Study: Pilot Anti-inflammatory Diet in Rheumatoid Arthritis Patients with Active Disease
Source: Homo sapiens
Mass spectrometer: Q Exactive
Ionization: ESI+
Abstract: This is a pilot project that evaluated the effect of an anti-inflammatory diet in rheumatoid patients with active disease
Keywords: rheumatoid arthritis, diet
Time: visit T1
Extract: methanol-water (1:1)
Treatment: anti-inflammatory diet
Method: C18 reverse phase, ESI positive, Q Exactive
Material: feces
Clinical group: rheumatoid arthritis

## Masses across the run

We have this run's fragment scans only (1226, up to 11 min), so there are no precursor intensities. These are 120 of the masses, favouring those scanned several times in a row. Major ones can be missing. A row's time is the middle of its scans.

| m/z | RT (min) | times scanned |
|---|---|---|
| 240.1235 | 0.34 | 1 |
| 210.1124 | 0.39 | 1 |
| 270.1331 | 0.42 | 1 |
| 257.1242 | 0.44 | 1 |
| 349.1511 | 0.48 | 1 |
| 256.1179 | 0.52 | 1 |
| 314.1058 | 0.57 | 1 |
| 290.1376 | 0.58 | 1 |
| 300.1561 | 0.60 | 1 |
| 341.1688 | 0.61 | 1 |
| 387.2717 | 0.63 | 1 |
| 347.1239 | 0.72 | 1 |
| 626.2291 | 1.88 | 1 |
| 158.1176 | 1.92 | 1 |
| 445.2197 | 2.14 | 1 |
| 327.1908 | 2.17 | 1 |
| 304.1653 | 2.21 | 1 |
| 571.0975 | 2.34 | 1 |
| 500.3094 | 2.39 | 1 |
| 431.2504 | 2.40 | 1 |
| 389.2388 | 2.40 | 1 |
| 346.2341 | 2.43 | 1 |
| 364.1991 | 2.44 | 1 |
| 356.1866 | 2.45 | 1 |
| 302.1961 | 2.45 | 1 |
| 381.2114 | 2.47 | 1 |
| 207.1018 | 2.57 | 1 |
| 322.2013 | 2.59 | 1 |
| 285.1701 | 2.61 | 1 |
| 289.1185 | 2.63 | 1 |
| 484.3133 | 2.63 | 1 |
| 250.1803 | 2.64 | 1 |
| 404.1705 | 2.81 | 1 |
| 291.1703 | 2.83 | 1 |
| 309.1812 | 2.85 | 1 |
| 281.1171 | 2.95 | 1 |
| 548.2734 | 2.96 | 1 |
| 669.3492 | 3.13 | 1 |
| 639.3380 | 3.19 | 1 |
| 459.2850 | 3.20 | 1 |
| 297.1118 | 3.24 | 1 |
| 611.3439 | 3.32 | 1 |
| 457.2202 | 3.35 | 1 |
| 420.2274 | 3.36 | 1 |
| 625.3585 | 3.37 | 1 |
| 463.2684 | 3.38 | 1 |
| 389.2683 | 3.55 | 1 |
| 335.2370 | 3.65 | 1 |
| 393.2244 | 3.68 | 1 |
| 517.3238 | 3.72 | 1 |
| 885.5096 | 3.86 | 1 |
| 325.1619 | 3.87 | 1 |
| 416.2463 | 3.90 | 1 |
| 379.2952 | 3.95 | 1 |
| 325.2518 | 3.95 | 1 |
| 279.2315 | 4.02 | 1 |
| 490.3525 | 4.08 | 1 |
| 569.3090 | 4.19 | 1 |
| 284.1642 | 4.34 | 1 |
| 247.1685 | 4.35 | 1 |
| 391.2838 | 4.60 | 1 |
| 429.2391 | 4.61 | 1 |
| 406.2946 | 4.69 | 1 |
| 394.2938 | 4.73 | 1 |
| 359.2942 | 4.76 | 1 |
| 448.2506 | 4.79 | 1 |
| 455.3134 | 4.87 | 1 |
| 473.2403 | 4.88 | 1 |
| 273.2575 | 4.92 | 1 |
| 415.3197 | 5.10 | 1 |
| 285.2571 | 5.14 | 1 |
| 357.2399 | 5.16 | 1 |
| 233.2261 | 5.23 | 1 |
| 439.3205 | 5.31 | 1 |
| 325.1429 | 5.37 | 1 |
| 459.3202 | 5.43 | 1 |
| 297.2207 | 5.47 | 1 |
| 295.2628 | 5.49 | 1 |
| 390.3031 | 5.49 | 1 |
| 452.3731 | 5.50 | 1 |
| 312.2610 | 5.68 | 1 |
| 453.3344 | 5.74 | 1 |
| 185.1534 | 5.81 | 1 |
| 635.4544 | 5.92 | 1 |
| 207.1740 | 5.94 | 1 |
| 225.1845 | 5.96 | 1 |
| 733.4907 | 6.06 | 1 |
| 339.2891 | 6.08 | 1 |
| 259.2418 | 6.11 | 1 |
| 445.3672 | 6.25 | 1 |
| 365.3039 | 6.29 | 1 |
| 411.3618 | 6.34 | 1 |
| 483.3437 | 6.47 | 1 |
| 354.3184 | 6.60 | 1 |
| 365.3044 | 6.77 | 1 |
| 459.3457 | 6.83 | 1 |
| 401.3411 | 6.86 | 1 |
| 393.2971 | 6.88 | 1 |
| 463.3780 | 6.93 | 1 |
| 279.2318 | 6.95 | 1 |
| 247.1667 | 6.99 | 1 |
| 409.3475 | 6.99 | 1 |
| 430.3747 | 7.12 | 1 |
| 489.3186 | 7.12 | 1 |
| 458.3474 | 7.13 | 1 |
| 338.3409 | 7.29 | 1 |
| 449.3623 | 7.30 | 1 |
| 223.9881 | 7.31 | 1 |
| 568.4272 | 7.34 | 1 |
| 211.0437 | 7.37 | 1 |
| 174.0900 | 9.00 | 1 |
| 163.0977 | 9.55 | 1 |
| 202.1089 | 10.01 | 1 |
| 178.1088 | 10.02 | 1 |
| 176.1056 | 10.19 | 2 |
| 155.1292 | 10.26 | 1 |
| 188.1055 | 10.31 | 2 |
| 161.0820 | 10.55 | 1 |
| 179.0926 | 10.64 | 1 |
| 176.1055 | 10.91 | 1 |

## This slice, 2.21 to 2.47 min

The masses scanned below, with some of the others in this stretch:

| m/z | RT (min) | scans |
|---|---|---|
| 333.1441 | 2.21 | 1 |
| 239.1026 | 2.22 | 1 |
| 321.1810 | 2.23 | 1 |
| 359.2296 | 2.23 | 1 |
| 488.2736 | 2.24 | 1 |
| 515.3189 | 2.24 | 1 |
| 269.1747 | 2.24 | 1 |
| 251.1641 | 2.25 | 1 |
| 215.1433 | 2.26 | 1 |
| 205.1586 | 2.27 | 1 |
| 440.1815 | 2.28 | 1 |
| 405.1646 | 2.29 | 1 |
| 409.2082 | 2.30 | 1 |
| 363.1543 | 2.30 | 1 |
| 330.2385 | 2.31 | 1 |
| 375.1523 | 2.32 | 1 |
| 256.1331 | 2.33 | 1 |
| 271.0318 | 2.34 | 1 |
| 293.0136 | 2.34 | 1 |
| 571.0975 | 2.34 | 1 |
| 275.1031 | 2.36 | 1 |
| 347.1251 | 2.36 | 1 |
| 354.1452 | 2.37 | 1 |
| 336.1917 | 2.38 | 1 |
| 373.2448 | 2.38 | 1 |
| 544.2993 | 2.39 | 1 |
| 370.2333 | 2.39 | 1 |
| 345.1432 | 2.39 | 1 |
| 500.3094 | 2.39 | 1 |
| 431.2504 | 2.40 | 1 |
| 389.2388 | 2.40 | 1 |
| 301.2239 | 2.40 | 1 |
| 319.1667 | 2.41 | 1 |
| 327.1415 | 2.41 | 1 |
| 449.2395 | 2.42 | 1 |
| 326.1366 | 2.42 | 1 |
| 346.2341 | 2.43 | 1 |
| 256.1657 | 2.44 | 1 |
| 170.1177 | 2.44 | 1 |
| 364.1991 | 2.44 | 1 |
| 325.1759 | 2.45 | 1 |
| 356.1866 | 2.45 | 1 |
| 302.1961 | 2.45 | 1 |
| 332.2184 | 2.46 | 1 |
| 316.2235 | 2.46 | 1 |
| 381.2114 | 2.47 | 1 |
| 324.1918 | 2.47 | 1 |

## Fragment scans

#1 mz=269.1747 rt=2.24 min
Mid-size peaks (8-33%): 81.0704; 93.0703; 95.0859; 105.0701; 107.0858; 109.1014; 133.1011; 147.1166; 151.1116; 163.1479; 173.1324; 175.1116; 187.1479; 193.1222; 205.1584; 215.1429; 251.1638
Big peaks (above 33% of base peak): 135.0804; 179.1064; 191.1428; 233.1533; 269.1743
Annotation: Likely formula C15H24O4 ([M+H]+, ion C15H25O4+).
Fragment ions: m/z 81.0704 C6H9+; m/z 93.0703 C7H9+; m/z 95.0859 C7H11+; m/z 105.0701 C8H9+; m/z 107.0858 C8H11+; m/z 109.1014 C8H13+; m/z 133.1011 C10H13+; m/z 135.0804 C9H11O+; m/z 147.1166 C11H15+; m/z 151.1116 C10H15O+; m/z 163.1479 C12H19+; m/z 173.1324 C13H17+; m/z 175.1116 C12H15O+; m/z 179.1064 C11H15O2+ (loss of C4H10O2); m/z 187.1479 C14H19+; m/z 191.1428 C13H19O+ (loss of C2H6O3); m/z 193.1222 C12H17O2+ (loss of C3H8O2); m/z 205.1584 C14H21O+ (loss of CH2O2 + H2O); m/z 215.1429 C15H19O+ (loss of 3 H2O); m/z 233.1533 C15H21O2+ (loss of 2 H2O); m/z 251.1638 C15H23O3+ (loss of H2O); m/z 269.1743 precursor
Chance of each structure for C15H24O4 [M+H]+: 0.10 Deoxydihydro-artemisinin, CC1CCC2C(C)C(O)OC3OC4(C)CCC1C32O4; 0.03 CC1CCC2C(C)COC3OC4(C)CCC1C32OO4; 0.87 something else

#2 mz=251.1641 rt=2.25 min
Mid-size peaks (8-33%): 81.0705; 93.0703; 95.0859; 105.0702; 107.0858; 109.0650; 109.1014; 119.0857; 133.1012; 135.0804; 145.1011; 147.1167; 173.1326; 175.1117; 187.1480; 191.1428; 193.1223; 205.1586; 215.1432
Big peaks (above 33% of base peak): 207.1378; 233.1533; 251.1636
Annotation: Appears at about the same time as scan 1, and the two masses fit one molecule, C15H24O4, as [M+H]+ there and [M+H-H2O]+ here. So this ion is probably C15H23O3+.
Fragment ions: m/z 81.0705 C6H9+; m/z 93.0703 C7H9+; m/z 95.0859 C7H11+; m/z 105.0702 C8H9+; m/z 107.0858 C8H11+; m/z 109.0650 C7H9O+; m/z 109.1014 C8H13+; m/z 119.0857 C9H11+; m/z 133.1012 C10H13+; m/z 135.0804 C9H11O+; m/z 145.1011 C11H13+; m/z 147.1167 C11H15+; m/z 173.1326 C13H17+ (loss of C2H6O3); m/z 175.1117 C12H15O+ (loss of C3H8O2); m/z 187.1480 C14H19+ (loss of CH2O2 + H2O); m/z 191.1428 C13H19O+ (loss of C2H4O2); m/z 193.1223 C12H17O2+ (loss of C3H6O); m/z 205.1586 C14H21O+ (loss of CH2O2); m/z 207.1378 C13H19O2+ (loss of C2H4O); m/z 215.1432 C15H19O+ (loss of 2 H2O); m/z 233.1533 C15H21O2+ (loss of H2O); m/z 251.1636 precursor

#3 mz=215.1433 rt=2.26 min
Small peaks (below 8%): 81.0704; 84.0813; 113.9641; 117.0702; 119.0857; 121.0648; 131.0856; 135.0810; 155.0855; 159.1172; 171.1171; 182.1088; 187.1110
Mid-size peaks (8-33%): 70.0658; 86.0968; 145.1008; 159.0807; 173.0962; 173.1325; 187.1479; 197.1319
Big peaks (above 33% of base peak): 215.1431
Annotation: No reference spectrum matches. Formula: undetermined. Losses from the precursor: CO to 187.1479, C2H2O to 173.1325, C3H6 to 173.0962, C4H8 to 159.0807. Small ions: 173.1325 C13H17+, 171.1171 C13H15+, 159.1172 C12H15+, 155.0855 C12H11+, 145.1008 C11H13+, 135.0810 C9H11O+, 131.0856 C10H11+, 121.0648 C8H9O+, 119.0857 C9H11+, 117.0702 C9H9+, 81.0704 C6H9+.

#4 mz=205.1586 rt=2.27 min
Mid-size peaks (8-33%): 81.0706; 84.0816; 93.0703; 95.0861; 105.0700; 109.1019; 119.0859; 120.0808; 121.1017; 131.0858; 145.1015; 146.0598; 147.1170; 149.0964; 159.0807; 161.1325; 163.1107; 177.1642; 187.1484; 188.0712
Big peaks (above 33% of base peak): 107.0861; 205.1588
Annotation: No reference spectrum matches. Formula: undetermined. Losses from the precursor: H2O to 187.1484, CO to 177.1642, C4H8 to 149.0964. Small ions: 161.1325 C12H17+, 149.0964 C10H13O+, 147.1170 C11H15+, 145.1015 C11H13+, 131.0858 C10H11+, 121.1017 C9H13+, 119.0859 C9H11+, 109.1019 C8H13+, 107.0861 C8H11+, 105.0700 C8H9+, 95.0861 C7H11+, 93.0703 C7H9+, 81.0706 C6H9+.

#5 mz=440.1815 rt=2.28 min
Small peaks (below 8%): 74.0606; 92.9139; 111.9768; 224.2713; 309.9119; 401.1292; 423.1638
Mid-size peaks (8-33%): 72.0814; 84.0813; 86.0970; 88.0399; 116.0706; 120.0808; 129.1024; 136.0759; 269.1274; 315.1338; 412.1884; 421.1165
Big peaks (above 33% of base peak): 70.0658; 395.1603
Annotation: Ion formula probably C23H26N3O6+.
Fragment ions: m/z 70.0658 C4H8N+; m/z 72.0814 C4H10N+; m/z 74.0606 C3H8NO+; m/z 84.0813 C5H10N+; m/z 86.0970 C5H12N+; m/z 88.0399 C3H6NO2+; m/z 116.0706 C5H10NO2+; m/z 120.0808 C8H10N+; m/z 129.1024 C6H13N2O+; m/z 136.0759 C8H10NO+; m/z 315.1338 C17H19N2O4+; m/z 395.1603 C22H23N2O5+ (loss of CH3NO); m/z 412.1884 C22H26N3O5+ (loss of CO)
Chance of each structure for C23H25N3O6 [M+H]+: 0.09 NC1Cc2ccc(O)c(c2)Oc2ccc(cc2)CC(C(=O)O)NC(=O)C2CCCN2C1=O (in silico); 0.05 NC1Cc2ccc(O)c(c2)Oc2cccc(c2)CC(C(=O)O)NC(=O)C2CCCN2C1=O (in silico); 0.86 something else

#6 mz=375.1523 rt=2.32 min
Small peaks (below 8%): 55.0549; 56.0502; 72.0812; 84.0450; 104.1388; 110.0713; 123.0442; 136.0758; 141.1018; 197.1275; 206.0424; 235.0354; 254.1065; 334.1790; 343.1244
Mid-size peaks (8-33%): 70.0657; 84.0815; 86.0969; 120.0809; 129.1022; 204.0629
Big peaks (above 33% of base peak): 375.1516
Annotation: Ion formula probably C17H24N2NaO6+. Another ion of the same compound would help confirm this.
Fragment ions: m/z 55.0549 C4H7+; m/z 56.0502 C3H6N+; m/z 70.0657 C4H8N+; m/z 72.0812 C4H10N+; m/z 84.0450 C4H6NO+; m/z 84.0815 C5H10N+; m/z 86.0969 C5H12N+; m/z 120.0809 C8H10N+; m/z 123.0442 C7H7O2+; m/z 129.1022 C6H13N2O+; m/z 136.0758 C8H10NO+; m/z 141.1018 C7H13N2O+; m/z 204.0629 C9H11NNaO3+; m/z 206.0424 C8H9NNaO4+; m/z 235.0354 C10H7N2O5+; m/z 375.1516 precursor

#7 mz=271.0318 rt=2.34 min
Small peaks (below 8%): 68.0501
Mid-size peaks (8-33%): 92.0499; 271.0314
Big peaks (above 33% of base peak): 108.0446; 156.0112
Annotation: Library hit: sulfamethizole; C9H10N4O2S2; [M+H]+; Cc1nnc(NS(=O)(=O)c2ccc(N)cc2)s1. Class: Benzenoids > Benzene and substituted derivatives.
Fragment ions: m/z 92.0499 C6H6N+ (piece *c1ccc(N)cc1); m/z 108.0446 C6H6NO+; m/z 156.0112 C6H6NO2S+ (piece *S(=O)(=O)c1ccc(N)cc1); m/z 271.0314 precursor

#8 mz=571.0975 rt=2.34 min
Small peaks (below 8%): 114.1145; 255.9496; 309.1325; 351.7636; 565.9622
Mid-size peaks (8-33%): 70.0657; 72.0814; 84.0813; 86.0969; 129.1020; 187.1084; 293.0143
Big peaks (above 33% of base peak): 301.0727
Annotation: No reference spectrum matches. Formula: undetermined. Small ions: 86.0969 C5H12N+, 84.0813 C5H10N+, 72.0814 C4H10N+, 70.0657 C4H8N+. Possible markers: 70.0657 (proline immonium).

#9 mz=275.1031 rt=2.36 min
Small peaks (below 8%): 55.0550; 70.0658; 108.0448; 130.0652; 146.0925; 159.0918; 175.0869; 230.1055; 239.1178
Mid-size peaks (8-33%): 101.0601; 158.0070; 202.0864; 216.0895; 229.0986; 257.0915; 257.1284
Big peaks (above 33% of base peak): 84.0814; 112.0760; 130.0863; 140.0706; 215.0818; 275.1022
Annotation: Likely formula C14H14N2O4 ([M+H]+, ion C14H15N2O4+).
Fragment ions: m/z 55.0550 C4H7+; m/z 70.0658 C4H8N+; m/z 84.0814 C5H10N+; m/z 101.0601 C5H9O2+; m/z 108.0448 C6H6NO+; m/z 112.0760 C6H10NO+; m/z 130.0652 C9H8N+; m/z 140.0706 C7H10NO2+; m/z 159.0918 C10H11N2+; m/z 175.0869 C10H11N2O+; m/z 202.0864 C12H12NO2+ (loss of C2H3NO2); m/z 215.0818 C12H11N2O2+ (loss of C2H4O2); m/z 216.0895 C12H12N2O2+•; m/z 257.0915 C14H13N2O3+ (loss of H2O); m/z 275.1022 precursor

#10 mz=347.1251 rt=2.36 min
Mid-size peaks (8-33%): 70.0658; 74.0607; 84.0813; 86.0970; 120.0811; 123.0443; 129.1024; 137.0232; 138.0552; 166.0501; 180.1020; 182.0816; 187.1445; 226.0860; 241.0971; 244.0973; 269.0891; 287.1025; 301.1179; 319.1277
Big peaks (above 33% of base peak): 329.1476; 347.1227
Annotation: Ion formula probably C17H19N2O6+. A better scan would help confirm this.
Fragment ions: m/z 70.0658 C4H8N+; m/z 74.0607 C3H8NO+; m/z 84.0813 C5H10N+; m/z 86.0970 C5H12N+; m/z 120.0811 C8H10N+; m/z 123.0443 C7H7O2+; m/z 129.1024 C6H13N2O+; m/z 137.0232 C7H5O3+; m/z 138.0552 C7H8NO2+; m/z 166.0501 C8H8NO3+; m/z 180.1020 C10H14NO2+; m/z 182.0816 C9H12NO3+; m/z 226.0860 C14H12NO2+; m/z 241.0971 C14H13N2O2+; m/z 244.0973 C14H14NO3+; m/z 269.0891 C12H15NO6+•; m/z 287.1025 C15H15N2O4+ (loss of C2H4O2); m/z 301.1179 C16H17N2O4+ (loss of CH2O2); m/z 347.1227 precursor

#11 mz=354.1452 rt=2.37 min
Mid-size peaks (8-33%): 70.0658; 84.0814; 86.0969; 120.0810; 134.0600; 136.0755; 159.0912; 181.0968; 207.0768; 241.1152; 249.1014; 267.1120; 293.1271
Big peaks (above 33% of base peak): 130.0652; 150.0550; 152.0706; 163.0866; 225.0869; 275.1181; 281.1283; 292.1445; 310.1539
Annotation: Likely formula C19H19N3O4 ([M+H]+, ion C19H20N3O4+).
Fragment ions: m/z 70.0658 C4H8N+; m/z 84.0814 C5H10N+; m/z 86.0969 C5H12N+; m/z 120.0810 C8H10N+; m/z 130.0652 C9H8N+; m/z 134.0600 C8H8NO+; m/z 136.0755 C8H10NO+; m/z 150.0550 C8H8NO2+; m/z 152.0706 C8H10NO2+; m/z 159.0912 C10H11N2+; m/z 163.0866 C9H11N2O+; m/z 181.0968 C9H13N2O2+; m/z 207.0768 C10H11N2O3+; m/z 225.0869 C10H13N2O4+; m/z 275.1181 C18H15N2O+ (loss of CH5NO3); m/z 281.1283 C17H17N2O2+ (loss of C2H3NO2); m/z 292.1445 C18H18N3O+ (loss of CH2O3)
Chance of each structure for C19H19N3O4 [M+H]+: 0.46 Cc1ncc(CO)c(C2NC(C(=O)O)Cc3c2[nH]c2ccccc32)c1O; 0.09 Cc1ncc(CO)c(C=NC(Cc2c[nH]c3ccccc23)C(=O)O)c1O; 0.03 O=C(O)C1=CC(=CC=NC(Cc2c[nH]c3ccccc23)C(=O)O)CCN1; 0.42 something else

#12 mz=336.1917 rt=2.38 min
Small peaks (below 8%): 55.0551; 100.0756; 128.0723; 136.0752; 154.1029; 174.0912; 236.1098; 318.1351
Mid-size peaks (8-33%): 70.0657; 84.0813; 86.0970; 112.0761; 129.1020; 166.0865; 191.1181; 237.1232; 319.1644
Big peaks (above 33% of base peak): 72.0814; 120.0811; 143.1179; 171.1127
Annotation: Tentatively Ala-Val-Phe, CC(N)C(=O)NC(C(=O)NC(Cc1ccccc1)C(=O)O)C(C)C or a related isomer (C17H25N3O4, [M+H]+). Class: Polypeptides.
Fragment ions: m/z 55.0551 C4H7+; m/z 70.0657 C4H8N+; m/z 72.0814 C4H10N+; m/z 84.0813 C5H10N+; m/z 86.0970 C5H12N+; m/z 100.0756 C5H10NO+; m/z 112.0761 C6H10NO+; m/z 120.0811 C8H10N+; m/z 129.1020 C6H13N2O+; m/z 136.0752 C8H10NO+; m/z 143.1179 C7H15N2O+; m/z 166.0865 C9H12NO2+; m/z 171.1127 C8H15N2O2+; m/z 174.0912 C11H12NO+; m/z 191.1181 C11H15N2O+; m/z 237.1232 C12H17N2O3+ (loss of C5H9NO); m/z 319.1644 C17H23N2O4+ (loss of NH3)
Chance of each structure for C17H25N3O4 [M+H]+: 0.25 Ala-Val-Phe, CC(N)C(=O)NC(C(=O)NC(Cc1ccccc1)C(=O)O)C(C)C; 0.07 Val-Ala-Phe, CC(NC(=O)C(N)C(C)C)C(=O)NC(Cc1ccccc1)C(=O)O; 0.68 something else

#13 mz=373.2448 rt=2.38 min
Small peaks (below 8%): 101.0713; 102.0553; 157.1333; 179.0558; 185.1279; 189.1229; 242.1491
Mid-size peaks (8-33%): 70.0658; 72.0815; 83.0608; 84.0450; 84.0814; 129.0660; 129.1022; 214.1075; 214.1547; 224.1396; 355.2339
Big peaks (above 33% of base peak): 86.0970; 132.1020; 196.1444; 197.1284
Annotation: Likely formula C17H32N4O5 ([M+H]+, ion C17H33N4O5+).
Fragment ions: m/z 70.0658 C4H8N+; m/z 72.0815 C4H10N+; m/z 83.0608 C4H7N2+; m/z 84.0450 C4H6NO+; m/z 84.0814 C5H10N+; m/z 86.0970 C5H12N+; m/z 101.0713 C4H9N2O+; m/z 102.0553 C4H8NO2+; m/z 129.0660 C5H9N2O2+; m/z 129.1022 C6H13N2O+; m/z 132.1020 C6H14NO2+; m/z 157.1333 C8H17N2O+; m/z 179.0558 C7H7N4O2+; m/z 185.1279 C9H17N2O2+; m/z 189.1229 C8H17N2O3+; m/z 196.1444 C10H18N3O+; m/z 197.1284 C10H17N2O2+; m/z 214.1075 C10H16NO4+; m/z 214.1547 C10H20N3O2+; m/z 224.1396 C11H18N3O2+; m/z 355.2339 C17H31N4O4+ (loss of H2O)
Chance of each structure for C17H32N4O5 [M+H]+: 0.08 Gln-Ile-Leu, CCC(C)C(NC(=O)C(N)CCC(N)=O)C(=O)NC(CC(C)C)C(=O)O; 0.05 Gln-Leu-Ile, CCC(C)C(NC(=O)C(CC(C)C)NC(=O)C(N)CCC(N)=O)C(=O)O; 0.05 Gln-Leu-Leu, CC(C)CC(NC(=O)C(CC(C)C)NC(=O)C(N)CCC(N)=O)C(=O)O; 0.82 something else

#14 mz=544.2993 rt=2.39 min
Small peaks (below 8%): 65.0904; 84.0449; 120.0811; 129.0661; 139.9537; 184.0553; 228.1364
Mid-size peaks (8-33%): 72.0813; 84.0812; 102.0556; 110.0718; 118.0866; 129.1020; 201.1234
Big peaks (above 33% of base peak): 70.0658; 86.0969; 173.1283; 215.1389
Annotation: Ion formula probably C24H42N5O9+. A better scan would help confirm this.
Fragment ions: m/z 70.0658 C4H8N+; m/z 72.0813 C4H10N+; m/z 84.0449 C4H6NO+; m/z 84.0812 C5H10N+; m/z 86.0969 C5H12N+; m/z 102.0556 C4H8NO2+; m/z 110.0718 C5H8N3+; m/z 118.0866 C5H12NO2+; m/z 120.0811 C8H10N+; m/z 129.0661 C5H9N2O2+; m/z 129.1020 C6H13N2O+; m/z 173.1283 C8H17N2O2+; m/z 201.1234 C9H17N2O3+; m/z 215.1389 C10H19N2O3+

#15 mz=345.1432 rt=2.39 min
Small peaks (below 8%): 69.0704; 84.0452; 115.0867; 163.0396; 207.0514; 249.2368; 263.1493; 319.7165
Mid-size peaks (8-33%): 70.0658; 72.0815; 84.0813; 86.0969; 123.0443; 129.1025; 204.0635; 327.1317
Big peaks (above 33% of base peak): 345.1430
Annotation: Ion formula probably C18H21N2O5+. This spectrum alone may not be enough to confirm it.
Fragment ions: m/z 69.0704 C5H9+; m/z 70.0658 C4H8N+; m/z 72.0815 C4H10N+; m/z 84.0452 C4H6NO+; m/z 84.0813 C5H10N+; m/z 86.0969 C5H12N+; m/z 115.0867 C5H11N2O+; m/z 123.0443 C7H7O2+; m/z 129.1025 C6H13N2O+; m/z 163.0396 C9H7O3+; m/z 345.1430 precursor
Chance of each structure for C18H20N2O5 [M+H]+: 0.46 Tyr-Tyr, NC(Cc1ccc(O)cc1)C(=O)NC(Cc1ccc(O)cc1)C(=O)O; 0.54 something else

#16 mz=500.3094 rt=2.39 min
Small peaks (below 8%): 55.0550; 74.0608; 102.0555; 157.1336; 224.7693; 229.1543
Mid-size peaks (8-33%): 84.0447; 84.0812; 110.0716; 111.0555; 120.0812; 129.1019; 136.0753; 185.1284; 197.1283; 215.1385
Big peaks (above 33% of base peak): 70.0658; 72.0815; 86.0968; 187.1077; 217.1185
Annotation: Ion formula probably C23H42N5O7+.
Fragment ions: m/z 55.0550 C4H7+; m/z 70.0658 C4H8N+; m/z 72.0815 C4H10N+; m/z 74.0608 C3H8NO+; m/z 84.0447 C4H6NO+; m/z 84.0812 C5H10N+; m/z 86.0968 C5H12N+; m/z 102.0555 C4H8NO2+; m/z 110.0716 C5H8N3+; m/z 111.0555 C5H7N2O+; m/z 120.0812 C8H10N+; m/z 129.1019 C6H13N2O+; m/z 136.0753 C8H10NO+; m/z 157.1336 C8H17N2O+; m/z 185.1284 C9H17N2O2+; m/z 187.1077 C8H15N2O3+; m/z 197.1283 C10H17N2O2+; m/z 215.1385 C10H19N2O3+; m/z 217.1185 C9H17N2O4+; m/z 229.1543 C11H21N2O3+

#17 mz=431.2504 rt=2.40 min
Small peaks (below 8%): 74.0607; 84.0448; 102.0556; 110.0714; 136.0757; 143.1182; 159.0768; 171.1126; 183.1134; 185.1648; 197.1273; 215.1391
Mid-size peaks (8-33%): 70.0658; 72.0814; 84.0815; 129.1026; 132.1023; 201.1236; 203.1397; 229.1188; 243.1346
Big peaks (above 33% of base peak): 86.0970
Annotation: Tentatively CCC(C)C(N)C(=O)NC(C)C(=O)NC(C(=O)NC(CCC(=O)O)C(=O)O)C(C)C or a related isomer (C19H34N4O7, [M+H]+).
Fragment ions: m/z 70.0658 C4H8N+; m/z 72.0814 C4H10N+; m/z 74.0607 C3H8NO+; m/z 84.0448 C4H6NO+; m/z 84.0815 C5H10N+; m/z 86.0970 C5H12N+; m/z 102.0556 C4H8NO2+; m/z 110.0714 C5H8N3+; m/z 129.1026 C6H13N2O+; m/z 132.1023 C6H14NO2+; m/z 136.0757 C8H10NO+; m/z 143.1182 C7H15N2O+; m/z 159.0768 C6H11N2O3+; m/z 171.1126 C8H15N2O2+; m/z 183.1134 C9H15N2O2+; m/z 185.1648 C10H21N2O+; m/z 201.1236 C9H17N2O3+; m/z 203.1397 C9H19N2O3+; m/z 215.1391 C10H19N2O3+; m/z 229.1188 C10H17N2O4+; m/z 243.1346 C11H19N2O4+

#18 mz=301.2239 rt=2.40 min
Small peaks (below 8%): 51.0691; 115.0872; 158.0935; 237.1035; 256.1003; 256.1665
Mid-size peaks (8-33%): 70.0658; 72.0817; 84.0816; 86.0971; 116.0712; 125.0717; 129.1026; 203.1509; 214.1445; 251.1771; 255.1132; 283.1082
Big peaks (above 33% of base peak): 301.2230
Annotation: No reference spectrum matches. Candidate ion formulas, none certain: C14H29N4O3+ 0.10. Losses from the precursor: C2H7N to 256.1665. Small ions: 129.1026 C6H13N2O+, 125.0717 C6H9N2O+, 116.0712 C5H10NO2+, 115.0872 C5H11N2O+, 86.0971 C5H12N+, 84.0816 C5H10N+, 70.0658 C4H8N+. Possible markers: 86.0971 (leucine or isoleucine immonium), 84.0816 (lysine or pipecolate immonium), 70.0658 (proline immonium).

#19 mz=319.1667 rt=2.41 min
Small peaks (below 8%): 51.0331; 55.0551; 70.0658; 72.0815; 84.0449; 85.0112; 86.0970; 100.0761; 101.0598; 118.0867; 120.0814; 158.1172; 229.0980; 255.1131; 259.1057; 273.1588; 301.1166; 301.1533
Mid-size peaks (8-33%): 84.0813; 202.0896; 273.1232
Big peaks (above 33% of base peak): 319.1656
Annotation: Ion formula probably C17H23N2O4+.
Fragment ions: m/z 55.0551 C4H7+; m/z 70.0658 C4H8N+; m/z 72.0815 C4H10N+; m/z 84.0449 C4H6NO+; m/z 84.0813 C5H10N+; m/z 86.0970 C5H12N+; m/z 100.0761 C5H10NO+; m/z 101.0598 C5H9O2+; m/z 118.0867 C5H12NO2+; m/z 120.0814 C8H10N+; m/z 158.1172 C8H16NO2+; m/z 229.0980 C13H13N2O2+ (loss of C4H10O2); m/z 255.1131 C15H15N2O2+; m/z 273.1232 C15H17N2O3+ (loss of C2H6O); m/z 319.1656 precursor

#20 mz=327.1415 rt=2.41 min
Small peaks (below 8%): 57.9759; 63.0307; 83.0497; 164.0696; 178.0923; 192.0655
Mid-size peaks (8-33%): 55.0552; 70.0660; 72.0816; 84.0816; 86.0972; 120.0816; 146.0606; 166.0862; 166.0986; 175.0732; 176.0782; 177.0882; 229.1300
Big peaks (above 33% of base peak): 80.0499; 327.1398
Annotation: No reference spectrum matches. Formula: undetermined. Small ions: 86.0972 C5H12N+, 84.0816 C5H10N+, 83.0497 C5H7O+, 80.0499 C5H6N+. Possible markers: 86.0972 (leucine or isoleucine immonium), 84.0816 (lysine or pipecolate immonium).

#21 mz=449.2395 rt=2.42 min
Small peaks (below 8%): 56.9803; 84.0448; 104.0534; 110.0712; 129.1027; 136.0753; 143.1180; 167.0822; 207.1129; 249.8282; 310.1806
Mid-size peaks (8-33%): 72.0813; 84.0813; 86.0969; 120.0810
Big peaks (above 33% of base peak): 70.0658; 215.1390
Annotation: Likely formula C22H32N4O6 ([M+H]+, ion C22H33N4O6+). Class: Polypeptides.
Fragment ions: m/z 70.0658 C4H8N+; m/z 72.0813 C4H10N+; m/z 84.0448 C4H6NO+; m/z 84.0813 C5H10N+; m/z 86.0969 C5H12N+; m/z 110.0712 C5H8N3+; m/z 120.0810 C8H10N+; m/z 129.1027 C6H13N2O+; m/z 136.0753 C8H10NO+; m/z 143.1180 C7H15N2O+; m/z 167.0822 C8H11N2O2+; m/z 207.1129 C11H15N2O2+; m/z 215.1390 C10H19N2O3+; m/z 310.1806 C20H24NO2+
Chance of each structure for C22H32N4O6 [M+H]+: 0.17 CC(C)C(NC(=O)C1CCCN1C(=O)C(CO)NC(=O)C(N)Cc1ccccc1)C(=O)O (in silico); 0.03 CC(C)C(NC(=O)C1CCCN1C(=O)C(Cc1ccccc1)NC(=O)C(N)CO)C(=O)O (in silico); 0.80 something else

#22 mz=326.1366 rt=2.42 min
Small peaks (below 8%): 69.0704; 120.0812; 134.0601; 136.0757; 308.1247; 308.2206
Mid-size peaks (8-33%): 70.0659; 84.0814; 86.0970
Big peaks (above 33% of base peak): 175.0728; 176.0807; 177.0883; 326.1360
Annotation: Likely CN(Cc1cnc2nc(N)nc(N)c2n1)c1ccc(C(=O)O)cc1 (C15H15N7O2, [M+H]+). Class: Pteridines and derivatives.
Fragment ions: m/z 69.0704 C5H9+; m/z 70.0659 C4H8N+; m/z 84.0814 C5H10N+; m/z 120.0812 C8H10N+; m/z 134.0601 C8H8NO+; m/z 136.0757 C8H10NO+; m/z 175.0728 C7H7N6+ (piece *Cc1cnc2nc(N)nc(N)c2n1); m/z 176.0807 C7H8N6+•; m/z 177.0883 C7H9N6+ (piece *Cc1cnc2nc(N)nc(N)c2n1); m/z 308.1247 C15H14N7O+ (loss of H2O); m/z 326.1360 precursor
Chance of each structure for C15H15N7O2 [M+H]+: 0.73 CN(Cc1cnc2nc(N)nc(N)c2n1)c1ccc(C(=O)O)cc1; 0.27 something else

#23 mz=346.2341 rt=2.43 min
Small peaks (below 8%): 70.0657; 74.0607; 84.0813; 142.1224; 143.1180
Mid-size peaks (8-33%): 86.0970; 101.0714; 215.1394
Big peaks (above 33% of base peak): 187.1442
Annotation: Likely formula C16H31N3O5 ([M+H]+, ion C16H32N3O5+). Class: Polypeptides.
Fragment ions: m/z 70.0657 C4H8N+; m/z 74.0607 C3H8NO+; m/z 84.0813 C5H10N+; m/z 86.0970 C5H12N+; m/z 101.0714 C4H9N2O+; m/z 142.1224 C8H16NO+; m/z 143.1180 C7H15N2O+; m/z 187.1442 C9H19N2O2+; m/z 215.1394 C10H19N2O3+
Chance of each structure for C16H31N3O5 [M+H]+: 0.13 Thr-Ile-Ile, CCC(C)C(NC(=O)C(NC(=O)C(N)C(C)O)C(C)CC)C(=O)O; 0.07 Thr-Ile-Leu, CCC(C)C(NC(=O)C(N)C(C)O)C(=O)NC(CC(C)C)C(=O)O; 0.05 Thr-Leu-Ile, CCC(C)C(NC(=O)C(CC(C)C)NC(=O)C(N)C(C)O)C(=O)O; 0.75 something else

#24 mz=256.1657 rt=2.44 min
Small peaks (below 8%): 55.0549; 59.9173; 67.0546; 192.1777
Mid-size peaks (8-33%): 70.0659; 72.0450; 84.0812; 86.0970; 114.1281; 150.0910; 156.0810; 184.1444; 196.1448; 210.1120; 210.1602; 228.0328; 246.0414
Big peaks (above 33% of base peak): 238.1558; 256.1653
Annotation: Composition C12H22N3O3+; not identified further. Class: Carboxylic acids and derivatives.
Fragment ions: m/z 55.0549 C4H7+; m/z 67.0546 C5H7+; m/z 70.0659 C4H8N+; m/z 72.0450 C3H6NO+; m/z 84.0812 C5H10N+; m/z 86.0970 C5H12N+; m/z 114.1281 C7H16N+; m/z 150.0910 C9H12NO+; m/z 156.0810 C11H10N+; m/z 184.1444 C9H18N3O+ (loss of C3H4O2); m/z 196.1448 C10H18N3O+ (loss of C2H4O2); m/z 210.1120 C11H16NO3+ (loss of CH6N2); m/z 210.1602 C11H20N3O+ (loss of CH2O2); m/z 238.1558 C12H20N3O2+ (loss of H2O); m/z 256.1653 precursor

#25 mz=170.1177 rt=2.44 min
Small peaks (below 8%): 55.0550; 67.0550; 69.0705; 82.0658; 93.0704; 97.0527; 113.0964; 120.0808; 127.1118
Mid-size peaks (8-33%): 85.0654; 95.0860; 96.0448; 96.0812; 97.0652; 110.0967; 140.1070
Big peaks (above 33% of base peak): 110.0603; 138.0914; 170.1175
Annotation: Composition C9H16NO2+; not identified further.
Fragment ions: m/z 55.0550 C4H7+; m/z 67.0550 C5H7+; m/z 69.0705 C5H9+; m/z 82.0658 C5H8N+ (loss of C4H8O2); m/z 85.0654 C5H9O+ (loss of C4H7NO); m/z 93.0704 C7H9+ (loss of C2H7NO2); m/z 95.0860 C7H11+ (loss of C2H5NO2); m/z 96.0448 C5H6NO+ (loss of C4H10O); m/z 96.0812 C6H10N+ (loss of C3H6O2); m/z 97.0652 C6H9O+ (loss of C3H7NO); m/z 110.0603 C6H8NO+ (loss of C3H8O); m/z 110.0967 C7H12N+ (loss of C2H4O2); m/z 113.0964 C7H13O+ (loss of C2H3NO); m/z 120.0808 C8H10N+; m/z 127.1118 C8H15O+ (loss of HNCO); m/z 138.0914 C8H12NO+ (loss of CH4O); m/z 140.1070 C8H14NO+ (loss of CH2O); m/z 170.1175 precursor

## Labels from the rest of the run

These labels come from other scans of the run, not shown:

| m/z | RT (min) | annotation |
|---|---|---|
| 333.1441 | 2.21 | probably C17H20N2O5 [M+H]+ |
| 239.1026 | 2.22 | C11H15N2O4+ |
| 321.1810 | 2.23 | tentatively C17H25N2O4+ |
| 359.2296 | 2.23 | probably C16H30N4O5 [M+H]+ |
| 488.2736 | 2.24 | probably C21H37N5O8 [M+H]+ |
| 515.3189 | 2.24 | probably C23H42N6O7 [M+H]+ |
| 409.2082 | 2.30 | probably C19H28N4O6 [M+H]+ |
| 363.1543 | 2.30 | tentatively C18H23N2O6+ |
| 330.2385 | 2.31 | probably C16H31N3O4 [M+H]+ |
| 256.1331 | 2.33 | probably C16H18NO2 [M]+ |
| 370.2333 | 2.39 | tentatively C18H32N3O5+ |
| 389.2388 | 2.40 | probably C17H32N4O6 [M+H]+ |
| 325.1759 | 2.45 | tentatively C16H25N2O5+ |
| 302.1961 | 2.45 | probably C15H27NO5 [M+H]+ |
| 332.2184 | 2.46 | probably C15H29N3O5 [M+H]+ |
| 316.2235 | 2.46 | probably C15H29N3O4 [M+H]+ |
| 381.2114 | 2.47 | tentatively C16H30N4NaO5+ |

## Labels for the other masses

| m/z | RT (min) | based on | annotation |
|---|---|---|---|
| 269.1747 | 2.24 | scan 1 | probably C15H24O4 [M+H]+ |
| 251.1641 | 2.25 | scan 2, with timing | probably [M+H-H2O]+ of the molecule that gives 269.1747 (C15H24O4) |
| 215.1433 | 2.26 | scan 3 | unknown |
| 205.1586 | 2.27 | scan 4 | unknown |
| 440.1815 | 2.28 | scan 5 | tentatively C23H26N3O6+ |
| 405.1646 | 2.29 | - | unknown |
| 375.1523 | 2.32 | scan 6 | tentatively C17H24N2NaO6+ |
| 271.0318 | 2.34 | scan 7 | putatively sulfamethizole, C9H10N4O2S2 [M+H]+, often an added standard |
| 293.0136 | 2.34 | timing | probably [M+Na]+ of the molecule that gives 271.0318 (putatively sulfamethizole), often an added standard |
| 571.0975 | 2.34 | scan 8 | unknown |
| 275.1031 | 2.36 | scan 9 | probably C14H14N2O4 [M+H]+ |
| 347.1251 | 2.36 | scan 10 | tentatively C17H19N2O6+ |
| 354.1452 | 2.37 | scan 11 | probably C19H19N3O4 [M+H]+ |
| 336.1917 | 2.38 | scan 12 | tentatively Ala-Val-Phe or an isomer, C17H25N3O4 [M+H]+ |
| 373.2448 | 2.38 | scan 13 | probably C17H32N4O5 [M+H]+ |
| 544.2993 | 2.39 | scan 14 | tentatively C24H42N5O9+ |
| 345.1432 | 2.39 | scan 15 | tentatively C18H21N2O5+ |
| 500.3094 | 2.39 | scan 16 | tentatively C23H42N5O7+ |
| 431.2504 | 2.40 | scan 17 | tentatively CCC(C)C(N)C(=O)NC(C)C(=O)NC(C(=O)NC(CCC(=O)O)C(=O)O)C(C)C or an isomer, C19H34N4O7 [M+H]+ |
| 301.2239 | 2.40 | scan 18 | unknown |
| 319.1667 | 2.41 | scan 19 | tentatively C17H23N2O4+ |
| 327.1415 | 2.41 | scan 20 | unknown |
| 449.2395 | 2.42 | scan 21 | probably C22H32N4O6 [M+H]+ |
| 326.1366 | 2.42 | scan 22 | likely CN(Cc1cnc2nc(N)nc(N)c2n1)c1ccc(C(=O)O)cc1, C15H15N7O2 [M+H]+ |
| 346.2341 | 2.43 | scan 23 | probably C16H31N3O5 [M+H]+ |
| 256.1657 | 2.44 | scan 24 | C12H22N3O3+ |
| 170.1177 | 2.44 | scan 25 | C9H16NO2+ |
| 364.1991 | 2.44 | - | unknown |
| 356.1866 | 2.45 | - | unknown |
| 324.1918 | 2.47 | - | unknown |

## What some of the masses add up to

- At 2.24 min, 2 masses probably come from one molecule, C15H24O4: 269.1747 [M+H]+ and 251.1641 [M+H-H2O]+.
- At 2.34 min, 2 masses probably come from one molecule, putatively sulfamethizole (C9H10N4O2S2), often an added standard: 271.0318 [M+H]+ and 293.0136 [M+Na]+.